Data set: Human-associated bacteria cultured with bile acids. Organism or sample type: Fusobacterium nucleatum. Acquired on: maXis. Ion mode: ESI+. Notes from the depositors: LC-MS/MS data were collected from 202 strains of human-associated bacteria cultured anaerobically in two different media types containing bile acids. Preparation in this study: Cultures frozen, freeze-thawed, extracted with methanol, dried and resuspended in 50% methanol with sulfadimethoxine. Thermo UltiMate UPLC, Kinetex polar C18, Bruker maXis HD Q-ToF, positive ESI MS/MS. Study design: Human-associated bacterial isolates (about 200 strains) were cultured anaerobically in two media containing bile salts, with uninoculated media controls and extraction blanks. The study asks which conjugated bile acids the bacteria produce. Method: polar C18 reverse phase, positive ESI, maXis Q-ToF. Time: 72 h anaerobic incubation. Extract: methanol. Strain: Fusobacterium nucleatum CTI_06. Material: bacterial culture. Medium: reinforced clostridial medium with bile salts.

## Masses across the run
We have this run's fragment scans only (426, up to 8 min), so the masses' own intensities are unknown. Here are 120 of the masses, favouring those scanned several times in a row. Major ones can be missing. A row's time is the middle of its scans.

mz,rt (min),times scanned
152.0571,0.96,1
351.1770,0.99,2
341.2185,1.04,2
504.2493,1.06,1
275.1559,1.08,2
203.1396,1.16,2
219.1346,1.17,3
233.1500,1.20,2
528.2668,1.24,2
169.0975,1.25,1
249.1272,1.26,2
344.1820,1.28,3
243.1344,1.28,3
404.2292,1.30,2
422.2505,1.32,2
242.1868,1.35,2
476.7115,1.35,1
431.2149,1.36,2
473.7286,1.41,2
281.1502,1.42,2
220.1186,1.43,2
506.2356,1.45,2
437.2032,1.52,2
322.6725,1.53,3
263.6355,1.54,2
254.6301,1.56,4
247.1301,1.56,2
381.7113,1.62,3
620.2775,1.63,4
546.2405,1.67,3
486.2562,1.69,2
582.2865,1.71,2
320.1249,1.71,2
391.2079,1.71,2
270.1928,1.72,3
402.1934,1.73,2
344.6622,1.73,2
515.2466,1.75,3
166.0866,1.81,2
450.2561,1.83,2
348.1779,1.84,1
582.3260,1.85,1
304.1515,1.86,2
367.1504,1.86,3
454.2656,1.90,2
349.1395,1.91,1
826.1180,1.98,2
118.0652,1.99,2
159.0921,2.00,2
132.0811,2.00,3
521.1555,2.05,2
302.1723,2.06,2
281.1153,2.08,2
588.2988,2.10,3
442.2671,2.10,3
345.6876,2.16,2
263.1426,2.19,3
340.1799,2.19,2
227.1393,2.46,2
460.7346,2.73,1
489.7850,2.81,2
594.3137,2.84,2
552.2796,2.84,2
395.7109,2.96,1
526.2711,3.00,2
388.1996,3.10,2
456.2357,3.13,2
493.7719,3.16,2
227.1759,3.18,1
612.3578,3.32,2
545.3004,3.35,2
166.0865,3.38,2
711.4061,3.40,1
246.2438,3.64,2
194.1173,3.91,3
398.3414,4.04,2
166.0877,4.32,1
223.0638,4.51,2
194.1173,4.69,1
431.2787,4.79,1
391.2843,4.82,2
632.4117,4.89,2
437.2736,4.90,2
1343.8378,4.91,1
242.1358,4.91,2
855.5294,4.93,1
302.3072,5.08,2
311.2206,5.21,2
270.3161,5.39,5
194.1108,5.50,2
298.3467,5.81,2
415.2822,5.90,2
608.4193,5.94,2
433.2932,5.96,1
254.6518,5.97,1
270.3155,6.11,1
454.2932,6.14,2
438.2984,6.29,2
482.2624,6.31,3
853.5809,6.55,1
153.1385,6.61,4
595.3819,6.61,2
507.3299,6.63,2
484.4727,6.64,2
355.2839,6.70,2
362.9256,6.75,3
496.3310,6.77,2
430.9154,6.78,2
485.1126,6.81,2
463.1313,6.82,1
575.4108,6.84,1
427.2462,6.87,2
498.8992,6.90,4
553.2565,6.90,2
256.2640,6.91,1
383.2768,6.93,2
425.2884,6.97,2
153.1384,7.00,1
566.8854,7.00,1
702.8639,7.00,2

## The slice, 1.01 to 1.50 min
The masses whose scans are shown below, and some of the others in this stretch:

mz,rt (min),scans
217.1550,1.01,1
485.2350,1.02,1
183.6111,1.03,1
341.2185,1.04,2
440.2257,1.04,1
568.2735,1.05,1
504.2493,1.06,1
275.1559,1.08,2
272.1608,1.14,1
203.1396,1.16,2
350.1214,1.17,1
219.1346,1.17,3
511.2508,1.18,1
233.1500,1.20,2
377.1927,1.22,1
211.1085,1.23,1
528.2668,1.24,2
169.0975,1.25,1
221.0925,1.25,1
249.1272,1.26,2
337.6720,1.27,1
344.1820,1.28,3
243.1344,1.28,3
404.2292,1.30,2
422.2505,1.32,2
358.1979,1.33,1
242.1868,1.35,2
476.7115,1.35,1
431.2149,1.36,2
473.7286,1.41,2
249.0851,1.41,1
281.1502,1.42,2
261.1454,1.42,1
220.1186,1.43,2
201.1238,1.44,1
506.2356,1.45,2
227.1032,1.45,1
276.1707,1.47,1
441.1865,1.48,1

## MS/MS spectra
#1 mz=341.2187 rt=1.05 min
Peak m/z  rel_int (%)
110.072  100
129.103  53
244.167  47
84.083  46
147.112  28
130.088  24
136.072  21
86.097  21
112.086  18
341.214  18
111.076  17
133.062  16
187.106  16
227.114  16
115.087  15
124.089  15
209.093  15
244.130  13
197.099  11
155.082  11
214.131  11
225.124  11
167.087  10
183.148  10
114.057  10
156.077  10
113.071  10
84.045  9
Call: Likely formula C16H28N4O4 ([M+H]+, ion C16H29N4O4+). A better scan would help confirm this. Confidence 0.75.
Peak formulas, by exact mass:
  m/z 244.130 C10H18N3O4+ loss of C6H11N
  m/z 227.114 C9H15N4O3+
  m/z 225.124 C11H17N2O3+
  m/z 209.093 C10H13N2O3+
  m/z 156.077 C6H10N3O2+
  m/z 155.082 C7H11N2O2+
  m/z 147.112 C6H15N2O2+
  m/z 136.072 C3H10N3O3+
  m/z 129.103 C6H13N2O+
  m/z 115.087 C5H11N2O+
  m/z 113.071 C5H9N2O+
  m/z 112.086 C5H10N3+
  m/z 110.072 C5H8N3+
  m/z 86.097 C5H12N+
  m/z 84.045 C4H6NO+
Ranked candidates for C16H28N4O4 [M+H]+:
  prolylprolyllysine, NCCCCC(NC(=O)C1CCCN1C(=O)C1CCCN1)C(=O)O, p=0.11
  not listed, p=0.89

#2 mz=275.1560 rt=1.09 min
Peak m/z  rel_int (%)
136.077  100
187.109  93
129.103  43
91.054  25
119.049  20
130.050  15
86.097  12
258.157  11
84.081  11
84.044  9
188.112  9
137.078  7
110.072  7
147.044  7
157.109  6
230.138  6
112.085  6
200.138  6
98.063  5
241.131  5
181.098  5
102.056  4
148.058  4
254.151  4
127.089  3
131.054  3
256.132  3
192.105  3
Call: Low-mass fragments fit 129.103 C6H13N2O+, 91.054 C7H7+, 86.097 C5H12N+, 84.081 C5H10N+. No formula scored well. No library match.

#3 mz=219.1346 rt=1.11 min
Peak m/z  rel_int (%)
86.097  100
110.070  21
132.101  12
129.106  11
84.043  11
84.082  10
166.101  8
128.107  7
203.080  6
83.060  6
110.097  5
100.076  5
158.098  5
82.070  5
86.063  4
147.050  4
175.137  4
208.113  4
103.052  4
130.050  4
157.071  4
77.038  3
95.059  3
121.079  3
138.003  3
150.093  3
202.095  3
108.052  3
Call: Tentative composition C9H19N2O4+. Confidence 0.53. Class: Carboxylic acids and derivatives.
Peak formulas, by exact mass:
  m/z 128.107 C7H14NO+ loss of C2H5NO3
  m/z 110.097 C7H12N+
  m/z 100.076 C5H10NO+
  m/z 86.097 C5H12N+
  m/z 84.082 C5H10N+
  m/z 84.043 C4H6NO+
  m/z 83.060 C4H7N2+

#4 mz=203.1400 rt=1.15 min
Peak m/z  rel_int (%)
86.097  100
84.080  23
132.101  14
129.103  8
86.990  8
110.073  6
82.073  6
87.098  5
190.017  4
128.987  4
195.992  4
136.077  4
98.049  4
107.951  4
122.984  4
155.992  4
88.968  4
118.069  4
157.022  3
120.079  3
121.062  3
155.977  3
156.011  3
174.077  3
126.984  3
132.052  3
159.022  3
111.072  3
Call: Likely formula C9H18N2O3 ([M+H]+, ion C9H19N2O3+). Confidence 0.84. Class: Carboxylic acids and derivatives. A better scan would help confirm this.
Peak formulas, by exact mass:
  m/z 129.103 C6H13N2O+ loss of C3H6O2
  m/z 86.097 C5H12N+
  m/z 84.080 C5H10N+
Ranked candidates for C9H18N2O3 [M+H]+:
  Ala-Leu, CC(C)CC(NC(=O)C(C)N)C(=O)O, p=0.24
  Ala-Ile, CCC(C)C(NC(=O)C(C)N)C(=O)O, p=0.14
  not listed, p=0.62

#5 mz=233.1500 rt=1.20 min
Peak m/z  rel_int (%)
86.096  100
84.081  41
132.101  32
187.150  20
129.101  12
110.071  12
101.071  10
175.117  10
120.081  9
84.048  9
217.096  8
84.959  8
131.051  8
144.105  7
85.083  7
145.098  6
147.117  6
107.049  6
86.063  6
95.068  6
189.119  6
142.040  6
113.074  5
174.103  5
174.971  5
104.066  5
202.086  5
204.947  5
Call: Likely formula C10H20N2O4 ([M+H]+, ion C10H21N2O4+). Confidence 0.82.
Peak formulas, by exact mass:
  m/z 145.098 C6H13N2O2+ loss of C4H8O2
  m/z 120.081 C8H10N+
  m/z 107.049 C7H7O+
  m/z 101.071 C4H9N2O+
  m/z 86.096 C5H12N+
  m/z 84.081 C5H10N+

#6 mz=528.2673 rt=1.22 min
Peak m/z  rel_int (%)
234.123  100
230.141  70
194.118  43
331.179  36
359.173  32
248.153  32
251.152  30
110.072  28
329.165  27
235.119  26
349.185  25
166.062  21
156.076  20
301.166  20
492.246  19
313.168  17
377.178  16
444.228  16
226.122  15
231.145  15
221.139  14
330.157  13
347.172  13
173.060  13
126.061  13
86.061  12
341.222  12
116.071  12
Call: Likely formula C23H37N5O9 ([M+H]+, ion C23H38N5O9+). A better scan would help confirm this. Confidence 0.75.
Peak formulas, by exact mass:
  m/z 492.246 C23H34N5O7+ loss of 2 H2O
  m/z 377.178 C15H27N3O8+•
  m/z 359.173 C20H25NO5+•
  m/z 341.222 C21H29N2O2+
  m/z 330.157 C18H22N2O4+•
  m/z 329.165 C10H25N4O8+
  m/z 313.168 C19H23NO3+•
  m/z 251.152 C14H21NO3+•
  m/z 248.153 C14H20N2O2+•
  m/z 235.119 C11H15N4O2+
  m/z 234.123 C12H16N3O2+
  m/z 230.141 C12H16N5+
  m/z 226.122 C15H16NO+
  m/z 194.118 C11H16NO2+
  m/z 173.060 C11H9O2+
  m/z 166.062 C9H10O3+•
  m/z 156.076 C6H10N3O2+
  m/z 116.071 C5H10NO2+
  m/z 110.072 C5H8N3+
Ranked candidates for C23H37N5O9 [M+H]+:
  CC(C)CC(NCC(=O)C(O)C(O)C(O)CO)C(=O)NC(Cc1cnc[nH]1)C(=O)N1CCCC1C(=O)O (in silico), p=0.12
  not listed, p=0.88

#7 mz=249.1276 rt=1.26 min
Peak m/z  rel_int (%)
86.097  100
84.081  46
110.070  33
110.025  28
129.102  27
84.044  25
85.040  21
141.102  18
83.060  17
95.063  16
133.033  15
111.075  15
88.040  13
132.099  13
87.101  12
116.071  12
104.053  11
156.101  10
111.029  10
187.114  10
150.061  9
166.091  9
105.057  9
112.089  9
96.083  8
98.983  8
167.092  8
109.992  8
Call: Likely formula C10H20N2O3S ([M+H]+, ion C10H21N2O3S+). Confidence 0.78. Class: Carboxylic acids and derivatives. A better scan would help confirm this.
Peak formulas, by exact mass:
  m/z 141.102 C7H13N2O+
  m/z 129.102 C6H13N2O+
  m/z 116.071 C5H10NO2+
  m/z 110.025 C5H4NO2+
  m/z 104.053 C4H10NS+
  m/z 88.040 C3H6NO2+
  m/z 86.097 C5H12N+
  m/z 85.040 C3H5N2O+
  m/z 84.081 C5H10N+
  m/z 84.044 C4H6NO+
  m/z 83.060 C4H7N2+

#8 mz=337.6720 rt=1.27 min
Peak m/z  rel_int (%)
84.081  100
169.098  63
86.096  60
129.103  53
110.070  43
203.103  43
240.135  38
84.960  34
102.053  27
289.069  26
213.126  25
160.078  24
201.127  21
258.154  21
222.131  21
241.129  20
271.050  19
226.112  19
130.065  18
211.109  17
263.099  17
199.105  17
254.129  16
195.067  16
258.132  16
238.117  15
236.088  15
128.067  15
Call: Low-mass fragments fit 130.065 C9H8N+, 129.103 C6H13N2O+, 86.096 C5H12N+, 84.081 C5H10N+. No formula scored well. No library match.

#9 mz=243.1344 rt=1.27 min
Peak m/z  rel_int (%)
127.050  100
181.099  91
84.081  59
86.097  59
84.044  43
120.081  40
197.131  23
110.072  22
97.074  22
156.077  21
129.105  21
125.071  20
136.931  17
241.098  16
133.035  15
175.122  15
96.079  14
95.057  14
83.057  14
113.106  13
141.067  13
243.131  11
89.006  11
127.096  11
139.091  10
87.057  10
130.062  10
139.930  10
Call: Tentative composition C11H19N2O4+. Confidence 0.77.
Peak formulas, by exact mass:
  m/z 243.131 precursor
  m/z 141.067 C6H9N2O2+
  m/z 127.050 C5H7N2O2+
  m/z 125.071 C6H9N2O+
  m/z 120.081 C8H10N+
  m/z 113.106 C6H13N2+
  m/z 86.097 C5H12N+
  m/z 84.081 C5H10N+
  m/z 84.044 C4H6NO+

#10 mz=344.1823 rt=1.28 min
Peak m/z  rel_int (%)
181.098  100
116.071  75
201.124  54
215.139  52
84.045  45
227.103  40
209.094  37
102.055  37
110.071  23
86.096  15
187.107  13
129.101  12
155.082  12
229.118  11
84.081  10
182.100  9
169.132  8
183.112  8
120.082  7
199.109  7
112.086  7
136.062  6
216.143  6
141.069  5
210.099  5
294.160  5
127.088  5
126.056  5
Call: Tentatively Glu-Pro-Val, CC(C)C(NC(=O)C1CCCN1C(=O)C(N)CCC(=O)O)C(=O)O or a related isomer (C15H25N3O6, [M+H]+). Confidence 0.54.
Peak formulas, by exact mass:
  m/z 229.118 C10H17N2O4+
  m/z 227.103 C10H15N2O4+
  m/z 215.139 C10H19N2O3+
  m/z 209.094 C13H11N3+•
  m/z 201.124 C9H17N2O3+
  m/z 187.107 C8H15N2O3+
  m/z 183.112 C9H15N2O2+
  m/z 181.098 C9H13N2O2+
  m/z 155.082 C7H11N2O2+
  m/z 141.069 C11H9+
  m/z 116.071 C5H10NO2+
  m/z 112.086 C5H10N3+
  m/z 110.071 C5H8N3+
  m/z 102.055 C4H8NO2+
  m/z 86.096 C5H12N+
  m/z 84.081 C5H10N+
  m/z 84.045 C4H6NO+

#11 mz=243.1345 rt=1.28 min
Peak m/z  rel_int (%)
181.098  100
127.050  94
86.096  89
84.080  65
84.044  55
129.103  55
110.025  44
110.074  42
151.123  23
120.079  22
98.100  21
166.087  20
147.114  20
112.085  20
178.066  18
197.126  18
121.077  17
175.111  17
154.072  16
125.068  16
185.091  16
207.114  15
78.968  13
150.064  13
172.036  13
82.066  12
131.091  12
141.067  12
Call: Tentative composition C11H19N2O4+. A better scan would help confirm this.

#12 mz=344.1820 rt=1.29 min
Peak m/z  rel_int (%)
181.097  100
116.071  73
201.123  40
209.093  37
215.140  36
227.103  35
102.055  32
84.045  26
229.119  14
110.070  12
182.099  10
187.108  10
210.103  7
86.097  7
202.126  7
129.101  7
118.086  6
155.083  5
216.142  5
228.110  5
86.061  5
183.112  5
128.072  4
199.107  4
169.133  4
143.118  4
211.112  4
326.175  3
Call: Tentatively Glu-Pro-Val, CC(C)C(NC(=O)C1CCCN1C(=O)C(N)CCC(=O)O)C(=O)O or a related isomer (C15H25N3O6, [M+H]+). Confidence 0.54.
Peak formulas, by exact mass:
  m/z 229.119 C10H17N2O4+
  m/z 227.103 C10H15N2O4+
  m/z 210.103 C13H12N3+
  m/z 209.093 C10H13N2O3+
  m/z 201.123 C9H17N2O3+
  m/z 199.107 C9H15N2O3+
  m/z 187.108 C8H15N2O3+
  m/z 183.112 C9H15N2O2+
  m/z 181.097 C9H13N2O2+
  m/z 118.086 C5H12NO2+
  m/z 116.071 C5H10NO2+
  m/z 110.070 C5H8N3+
  m/z 102.055 C4H8NO2+
  m/z 86.097 C5H12N+
  m/z 84.045 C4H6NO+

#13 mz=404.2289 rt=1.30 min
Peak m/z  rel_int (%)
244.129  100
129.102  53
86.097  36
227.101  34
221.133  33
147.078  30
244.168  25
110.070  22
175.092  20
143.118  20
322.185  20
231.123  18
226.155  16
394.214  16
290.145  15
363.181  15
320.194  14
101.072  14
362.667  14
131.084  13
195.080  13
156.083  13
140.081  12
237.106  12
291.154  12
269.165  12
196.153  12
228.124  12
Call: Tentative composition C20H30N5O4+. Confidence 0.53.
Peak formulas, by exact mass:
  m/z 269.165 C17H21N2O+
  m/z 244.129 C10H18N3O4+
  m/z 231.123 C12H15N4O+
  m/z 227.101 C8H13N5O3+•
  m/z 226.155 C11H20N3O2+
  m/z 221.133 C17H17+
  m/z 195.080 C14H11O+
  m/z 143.118 C7H15N2O+
  m/z 140.081 C6H10N3O+
  m/z 129.102 C6H13N2O+
  m/z 86.097 C5H12N+

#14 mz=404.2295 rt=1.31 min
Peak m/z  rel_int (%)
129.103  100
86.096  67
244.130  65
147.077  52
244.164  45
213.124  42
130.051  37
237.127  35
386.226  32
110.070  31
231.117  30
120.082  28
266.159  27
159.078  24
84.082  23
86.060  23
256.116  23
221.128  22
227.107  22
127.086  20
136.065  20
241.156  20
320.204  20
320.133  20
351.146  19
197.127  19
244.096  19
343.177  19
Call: Tentative composition C20H30N5O4+. Confidence 0.55.
Peak formulas, by exact mass:
  m/z 343.177 C18H23N4O3+ loss of C2H7NO
  m/z 256.116 C10H16N4O4+•
  m/z 244.130 C10H18N3O4+
  m/z 241.156 C15H19N3+•
  m/z 237.127 C17H17O+
  m/z 227.107 C15H15O2+
  m/z 221.128 C12H17N2O2+
  m/z 213.124 C10H17N2O3+
  m/z 197.127 C10H17N2O2+
  m/z 147.077 C5H11N2O3+
  m/z 129.103 C6H13N2O+
  m/z 127.086 C6H11N2O+
  m/z 120.082 C8H10N+
  m/z 110.070 C5H8N3+
  m/z 86.096 C5H12N+
  m/z 86.060 C4H8NO+
Ranked candidates for C20H29N5O4 [M+H]+:
  CC(C)(C)C(NC(=O)c1n[nH]c2ccccc12)C(=O)NC(CCCCN)C(=O)O (in silico), p=0.10
  not listed, p=0.90

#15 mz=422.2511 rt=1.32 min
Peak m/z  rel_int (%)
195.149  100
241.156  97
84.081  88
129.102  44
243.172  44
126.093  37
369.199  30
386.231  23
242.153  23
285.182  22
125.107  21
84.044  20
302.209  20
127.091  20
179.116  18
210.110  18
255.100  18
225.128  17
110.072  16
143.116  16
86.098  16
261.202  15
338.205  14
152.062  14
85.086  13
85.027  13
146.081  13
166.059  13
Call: Likely formula C18H35N3O8 ([M+H]+, ion C18H36N3O8+). Confidence 0.76. Class: Carboxylic acids and derivatives.
Peak formulas, by exact mass:
  m/z 285.182 C14H25N2O4+
  m/z 243.172 C15H21N3+•
  m/z 242.153 C16H20NO+
  m/z 241.156 C12H21N2O3+
  m/z 225.128 C16H17O+
  m/z 195.149 C11H19N2O+
  m/z 152.062 C12H8+•
  m/z 146.081 C6H12NO3+
  m/z 129.102 C6H13N2O+
  m/z 125.107 C7H13N2+
  m/z 110.072 C5H8N3+
  m/z 84.081 C5H10N+
  m/z 84.044 C4H6NO+

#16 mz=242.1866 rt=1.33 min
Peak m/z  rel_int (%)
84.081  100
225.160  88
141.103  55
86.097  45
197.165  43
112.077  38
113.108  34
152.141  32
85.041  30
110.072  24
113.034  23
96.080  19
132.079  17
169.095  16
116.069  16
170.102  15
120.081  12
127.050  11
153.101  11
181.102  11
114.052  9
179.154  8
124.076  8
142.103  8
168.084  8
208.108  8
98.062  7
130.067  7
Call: Ion formula C12H24N3O2+; adduct and structure open. Confidence 0.98.
Peak formulas, by exact mass:
  m/z 225.160 C12H21N2O2+ loss of NH3
  m/z 197.165 C11H21N2O+ loss of CH3NO
  m/z 179.154 C11H19N2+ loss of CH5NO2
  m/z 153.101 C8H13N2O+ loss of C4H11NO
  m/z 141.103 C7H13N2O+
  m/z 127.050 C5H7N2O2+
  m/z 124.076 C7H10NO+
  m/z 120.081 C8H10N+
  m/z 113.108 C6H13N2+
  m/z 113.034 C4H5N2O2+
  m/z 96.080 C6H10N+
  m/z 86.097 C5H12N+
  m/z 85.041 C3H5N2O+
  m/z 84.081 C5H10N+
Ranked candidates for C12H23N3O2 [M+H]+:
  3-(4-aminobutyl)-6-(2-methylpropyl)piperazine-2,5-dione, CC(C)CC1NC(=O)C(CCCCN)NC1=O, p=0.34
  3-(4-aminobutyl)-6-[(2S)-butan-2-yl]piperazine-2,5-dione, CCC(C)C1NC(=O)C(CCCCN)NC1=O (in silico), p=0.12
  not listed, p=0.54

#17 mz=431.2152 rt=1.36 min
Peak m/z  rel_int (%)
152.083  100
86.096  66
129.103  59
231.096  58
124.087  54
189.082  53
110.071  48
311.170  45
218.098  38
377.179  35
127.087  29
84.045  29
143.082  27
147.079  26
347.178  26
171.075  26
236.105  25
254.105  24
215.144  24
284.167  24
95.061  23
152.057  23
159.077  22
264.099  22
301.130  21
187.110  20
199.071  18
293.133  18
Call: Low-mass fragments fit 127.087 C6H11N2O+, 124.087 C6H10N3+, 110.071 C5H8N3+, 95.061 C5H7N2+, 86.096 C5H12N+, 84.045 C4H6NO+. No formula scored well. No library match.

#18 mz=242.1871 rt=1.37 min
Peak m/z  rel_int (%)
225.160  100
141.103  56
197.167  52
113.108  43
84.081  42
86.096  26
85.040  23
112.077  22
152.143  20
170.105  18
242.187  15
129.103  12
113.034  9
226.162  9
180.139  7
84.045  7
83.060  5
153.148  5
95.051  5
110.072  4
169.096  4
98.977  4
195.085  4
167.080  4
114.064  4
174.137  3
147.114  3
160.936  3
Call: Likely formula C12H23N3O2 ([M+H]+, ion C12H24N3O2+). Confidence 0.72.
Peak formulas, by exact mass:
  m/z 242.187 precursor
  m/z 225.160 C12H21N2O2+ loss of NH3
  m/z 169.096 C8H13N2O2+ loss of C4H11N
  m/z 152.143 C10H18N+ loss of C2H6N2O2
  m/z 141.103 C7H13N2O+
  m/z 113.108 C6H13N2+
  m/z 113.034 C4H5N2O2+
  m/z 86.096 C5H12N+
  m/z 85.040 C3H5N2O+
  m/z 84.081 C5H10N+
  m/z 84.045 C4H6NO+
  m/z 83.060 C4H7N2+
Ranked candidates for C12H23N3O2 [M+H]+:
  3-(4-aminobutyl)-6-(2-methylpropyl)piperazine-2,5-dione, CC(C)CC1NC(=O)C(CCCCN)NC1=O, p=0.40
  3-(4-aminobutyl)-6-[(2S)-butan-2-yl]piperazine-2,5-dione, CCC(C)C1NC(=O)C(CCCCN)NC1=O (in silico), p=0.10
  not listed, p=0.50

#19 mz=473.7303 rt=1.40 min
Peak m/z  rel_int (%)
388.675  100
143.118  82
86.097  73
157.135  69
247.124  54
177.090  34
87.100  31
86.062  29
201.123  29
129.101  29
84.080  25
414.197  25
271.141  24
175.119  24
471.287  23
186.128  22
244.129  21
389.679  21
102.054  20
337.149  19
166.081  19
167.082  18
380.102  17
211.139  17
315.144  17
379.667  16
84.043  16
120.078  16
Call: Low-mass fragments fit 143.118 C7H15N2O+, 102.054 C4H8NO2+, 86.097 C5H12N+, 84.080 C5H10N+. No formula scored well. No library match.

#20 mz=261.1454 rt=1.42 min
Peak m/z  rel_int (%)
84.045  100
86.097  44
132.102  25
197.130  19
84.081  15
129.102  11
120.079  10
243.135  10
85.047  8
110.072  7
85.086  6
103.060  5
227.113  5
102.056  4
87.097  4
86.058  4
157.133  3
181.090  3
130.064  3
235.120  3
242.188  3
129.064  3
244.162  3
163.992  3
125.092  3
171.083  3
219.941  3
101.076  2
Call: Likely formula C11H20N2O5 ([M+H]+, ion C11H21N2O5+). Confidence 0.95. Class: Carboxylic acids and derivatives.
Peak formulas, by exact mass:
  m/z 243.135 C11H19N2O4+ loss of H2O
  m/z 132.102 C6H14NO2+
  m/z 129.102 C6H13N2O+
  m/z 102.056 C4H8NO2+
  m/z 86.097 C5H12N+
  m/z 84.081 C5H10N+
  m/z 84.045 C4H6NO+
Ranked candidates for C11H20N2O5 [M+H]+:
  Glu-Leu, CC(C)CC(NC(=O)C(N)CCC(=O)O)C(=O)O, p=0.50
  glutamylisoleucine, CCC(C)C(NC(=O)C(N)CCC(=O)O)C(=O)O, p=0.04
  not listed, p=0.46

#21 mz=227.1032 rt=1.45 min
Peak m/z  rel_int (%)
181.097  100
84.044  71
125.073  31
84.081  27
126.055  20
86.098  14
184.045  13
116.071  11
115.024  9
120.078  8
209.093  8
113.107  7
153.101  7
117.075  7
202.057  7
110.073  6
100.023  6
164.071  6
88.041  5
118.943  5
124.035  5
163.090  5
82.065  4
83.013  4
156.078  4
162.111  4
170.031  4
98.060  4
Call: Likely formula C10H14N2O4 ([M+H]+, ion C10H15N2O4+). Confidence 0.93.
Peak formulas, by exact mass:
  m/z 209.093 C10H13N2O3+ loss of H2O
  m/z 181.097 C9H13N2O2+ loss of CH2O2
  m/z 164.071 C9H10NO2+ loss of CH5NO2
  m/z 126.055 C6H8NO2+
  m/z 116.071 C5H10NO2+
  m/z 113.107 C6H13N2+
  m/z 84.081 C5H10N+
  m/z 84.044 C4H6NO+
  m/z 83.013 C4H3O2+
  m/z 82.065 C5H8N+
Ranked candidates for C10H14N2O4 [M+H]+:
  Cyclo(Pro-Glu), O=C(O)CCC1NC(=O)C2CCCN2C1=O, p=0.29
  PyroGlu-Pro, O=C1CCC(C(=O)N2CCCC2C(=O)O)N1, p=0.05
  not listed, p=0.66

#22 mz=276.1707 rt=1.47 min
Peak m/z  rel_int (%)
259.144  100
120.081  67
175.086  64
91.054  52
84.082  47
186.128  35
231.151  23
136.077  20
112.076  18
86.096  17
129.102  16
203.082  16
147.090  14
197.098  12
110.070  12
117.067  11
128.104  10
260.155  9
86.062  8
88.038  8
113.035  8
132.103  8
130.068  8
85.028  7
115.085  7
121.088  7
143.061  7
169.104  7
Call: Ion formula C15H22N3O2+; adduct and structure open. Confidence 1.00. Class: Carboxylic acids and derivatives.
Peak formulas, by exact mass:
  m/z 259.144 C15H19N2O2+ loss of NH3
  m/z 203.082 C11H11N2O2+ loss of C4H11N
  m/z 186.128 C13H16N+ loss of C2H6N2O2
  m/z 175.086 C10H11N2O+
  m/z 143.061 C9H7N2+
  m/z 129.102 C6H13N2O+
  m/z 120.081 C8H10N+
  m/z 117.067 C4H9N2O2+
  m/z 113.035 C4H5N2O2+
  m/z 112.076 C6H10NO+
  m/z 91.054 C7H7+
  m/z 86.096 C5H12N+
  m/z 85.028 C4H5O2+
Ranked candidates for C15H21N3O2 [M+H]+:
  3-(4-aminobutyl)-6-benzylpiperazine-2,5-dione, NCCCCC1NC(=O)C(Cc2ccccc2)NC1=O, p=0.41
  not listed, p=0.59

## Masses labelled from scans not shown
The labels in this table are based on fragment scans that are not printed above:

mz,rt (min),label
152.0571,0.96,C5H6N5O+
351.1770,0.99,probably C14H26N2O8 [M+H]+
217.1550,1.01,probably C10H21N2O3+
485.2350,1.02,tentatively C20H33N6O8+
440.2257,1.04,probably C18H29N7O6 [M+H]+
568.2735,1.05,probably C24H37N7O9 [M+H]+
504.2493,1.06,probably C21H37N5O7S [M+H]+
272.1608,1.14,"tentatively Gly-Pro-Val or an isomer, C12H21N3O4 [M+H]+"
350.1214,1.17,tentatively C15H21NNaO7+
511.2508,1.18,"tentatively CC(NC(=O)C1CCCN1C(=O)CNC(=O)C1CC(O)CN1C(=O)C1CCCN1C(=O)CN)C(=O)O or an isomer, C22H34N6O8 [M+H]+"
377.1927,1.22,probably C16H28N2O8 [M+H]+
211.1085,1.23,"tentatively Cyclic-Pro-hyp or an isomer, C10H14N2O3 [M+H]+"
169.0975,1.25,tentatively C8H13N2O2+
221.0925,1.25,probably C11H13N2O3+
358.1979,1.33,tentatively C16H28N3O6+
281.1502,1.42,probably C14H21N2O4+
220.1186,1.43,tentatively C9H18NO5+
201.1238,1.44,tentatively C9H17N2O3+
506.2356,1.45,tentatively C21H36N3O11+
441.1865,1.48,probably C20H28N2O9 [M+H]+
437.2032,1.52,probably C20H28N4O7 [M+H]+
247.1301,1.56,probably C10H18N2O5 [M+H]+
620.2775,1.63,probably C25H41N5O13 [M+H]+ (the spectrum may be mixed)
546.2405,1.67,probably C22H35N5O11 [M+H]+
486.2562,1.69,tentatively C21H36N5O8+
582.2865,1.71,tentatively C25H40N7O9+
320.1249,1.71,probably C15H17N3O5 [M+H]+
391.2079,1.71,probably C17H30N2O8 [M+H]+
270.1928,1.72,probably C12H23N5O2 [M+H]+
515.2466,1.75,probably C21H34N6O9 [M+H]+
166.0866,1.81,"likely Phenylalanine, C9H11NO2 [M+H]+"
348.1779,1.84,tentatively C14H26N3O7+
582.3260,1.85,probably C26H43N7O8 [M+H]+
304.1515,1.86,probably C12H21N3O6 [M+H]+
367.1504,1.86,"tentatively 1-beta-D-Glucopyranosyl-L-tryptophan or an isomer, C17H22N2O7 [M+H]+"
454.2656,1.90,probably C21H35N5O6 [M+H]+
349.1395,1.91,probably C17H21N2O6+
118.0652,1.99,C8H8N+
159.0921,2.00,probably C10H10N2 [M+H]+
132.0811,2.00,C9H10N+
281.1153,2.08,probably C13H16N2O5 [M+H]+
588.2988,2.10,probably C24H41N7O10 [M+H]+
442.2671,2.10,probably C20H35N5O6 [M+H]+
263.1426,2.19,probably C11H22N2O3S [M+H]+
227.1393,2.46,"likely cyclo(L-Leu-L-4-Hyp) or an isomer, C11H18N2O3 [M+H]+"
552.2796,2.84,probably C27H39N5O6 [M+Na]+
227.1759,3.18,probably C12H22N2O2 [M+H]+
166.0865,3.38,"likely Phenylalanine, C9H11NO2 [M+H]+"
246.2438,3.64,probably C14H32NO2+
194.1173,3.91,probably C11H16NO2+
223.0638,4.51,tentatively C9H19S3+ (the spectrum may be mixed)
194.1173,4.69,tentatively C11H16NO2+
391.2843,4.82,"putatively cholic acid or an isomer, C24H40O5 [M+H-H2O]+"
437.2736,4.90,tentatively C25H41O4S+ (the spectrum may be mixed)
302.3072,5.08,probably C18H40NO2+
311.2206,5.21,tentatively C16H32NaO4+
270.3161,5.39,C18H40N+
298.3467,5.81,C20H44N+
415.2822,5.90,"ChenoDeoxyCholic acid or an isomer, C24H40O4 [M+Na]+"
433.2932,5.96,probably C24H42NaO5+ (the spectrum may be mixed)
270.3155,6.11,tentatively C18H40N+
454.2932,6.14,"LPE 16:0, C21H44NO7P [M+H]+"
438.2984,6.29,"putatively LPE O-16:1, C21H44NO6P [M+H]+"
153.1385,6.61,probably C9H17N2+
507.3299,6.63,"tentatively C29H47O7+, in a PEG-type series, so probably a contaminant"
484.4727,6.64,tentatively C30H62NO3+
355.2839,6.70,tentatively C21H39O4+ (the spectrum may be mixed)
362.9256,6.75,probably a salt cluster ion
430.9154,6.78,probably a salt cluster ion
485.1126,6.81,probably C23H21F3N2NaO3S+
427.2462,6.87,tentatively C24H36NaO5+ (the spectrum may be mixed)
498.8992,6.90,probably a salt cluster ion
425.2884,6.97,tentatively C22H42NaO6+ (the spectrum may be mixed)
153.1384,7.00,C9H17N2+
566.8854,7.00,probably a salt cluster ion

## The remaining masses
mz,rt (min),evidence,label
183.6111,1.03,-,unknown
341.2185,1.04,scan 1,probably C16H28N4O4 [M+H]+
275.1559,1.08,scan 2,unknown
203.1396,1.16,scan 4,probably C9H18N2O3 [M+H]+
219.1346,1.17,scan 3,tentatively C9H19N2O4+
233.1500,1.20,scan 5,probably C10H20N2O4 [M+H]+
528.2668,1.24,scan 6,probably C23H37N5O9 [M+H]+
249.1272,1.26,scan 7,probably C10H20N2O3S [M+H]+
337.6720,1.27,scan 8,unknown
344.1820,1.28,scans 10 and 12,"tentatively Glu-Pro-Val or an isomer, C15H25N3O6 [M+H]+"
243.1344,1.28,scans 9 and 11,tentatively C11H19N2O4+
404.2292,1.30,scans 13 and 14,tentatively C20H30N5O4+
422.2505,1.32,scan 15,probably C18H35N3O8 [M+H]+
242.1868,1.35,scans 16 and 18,probably C12H23N3O2 [M+H]+
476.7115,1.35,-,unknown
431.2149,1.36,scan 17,unknown
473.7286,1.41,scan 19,unknown
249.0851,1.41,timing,probably [M+Na]+ of the molecule that gives 227.1032 (C10H14N2O4)
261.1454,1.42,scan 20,probably C11H20N2O5 [M+H]+
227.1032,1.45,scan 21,probably C10H14N2O4 [M+H]+
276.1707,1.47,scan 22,C15H22N3O2+
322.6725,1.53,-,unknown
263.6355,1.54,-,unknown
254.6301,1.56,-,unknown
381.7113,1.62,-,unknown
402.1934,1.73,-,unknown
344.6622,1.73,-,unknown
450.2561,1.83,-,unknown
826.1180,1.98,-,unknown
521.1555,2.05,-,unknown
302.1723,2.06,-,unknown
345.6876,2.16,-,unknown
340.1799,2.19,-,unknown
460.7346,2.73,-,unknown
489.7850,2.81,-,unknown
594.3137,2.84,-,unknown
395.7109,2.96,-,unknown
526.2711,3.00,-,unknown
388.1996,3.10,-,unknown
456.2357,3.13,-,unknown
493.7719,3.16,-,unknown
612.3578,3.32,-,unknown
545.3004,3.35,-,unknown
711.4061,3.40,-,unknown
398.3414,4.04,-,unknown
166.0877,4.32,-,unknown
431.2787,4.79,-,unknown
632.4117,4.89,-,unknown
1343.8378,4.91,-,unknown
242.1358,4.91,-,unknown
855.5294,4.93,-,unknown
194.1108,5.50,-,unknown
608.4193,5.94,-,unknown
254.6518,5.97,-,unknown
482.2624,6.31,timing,probably [M+2Na-H]+ of the molecule that gives 438.2984 (putatively LPE O-16:1)
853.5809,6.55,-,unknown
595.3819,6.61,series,"probably an ethoxylated polymer, in a series with steps of C2H4O"
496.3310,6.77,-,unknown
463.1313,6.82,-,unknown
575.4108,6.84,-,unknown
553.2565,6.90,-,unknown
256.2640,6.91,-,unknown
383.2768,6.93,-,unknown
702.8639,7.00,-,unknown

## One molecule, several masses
- At 1.45 min, 2 masses probably come from one molecule, C10H14N2O4: 227.1032 [M+H]+ and 249.0851 [M+Na]+.
- At 6.29 min, 2 masses probably come from one molecule, putatively LPE O-16:1 (C21H44NO6P): 438.2984 [M+H]+ and 482.2624 [M+2Na-H]+.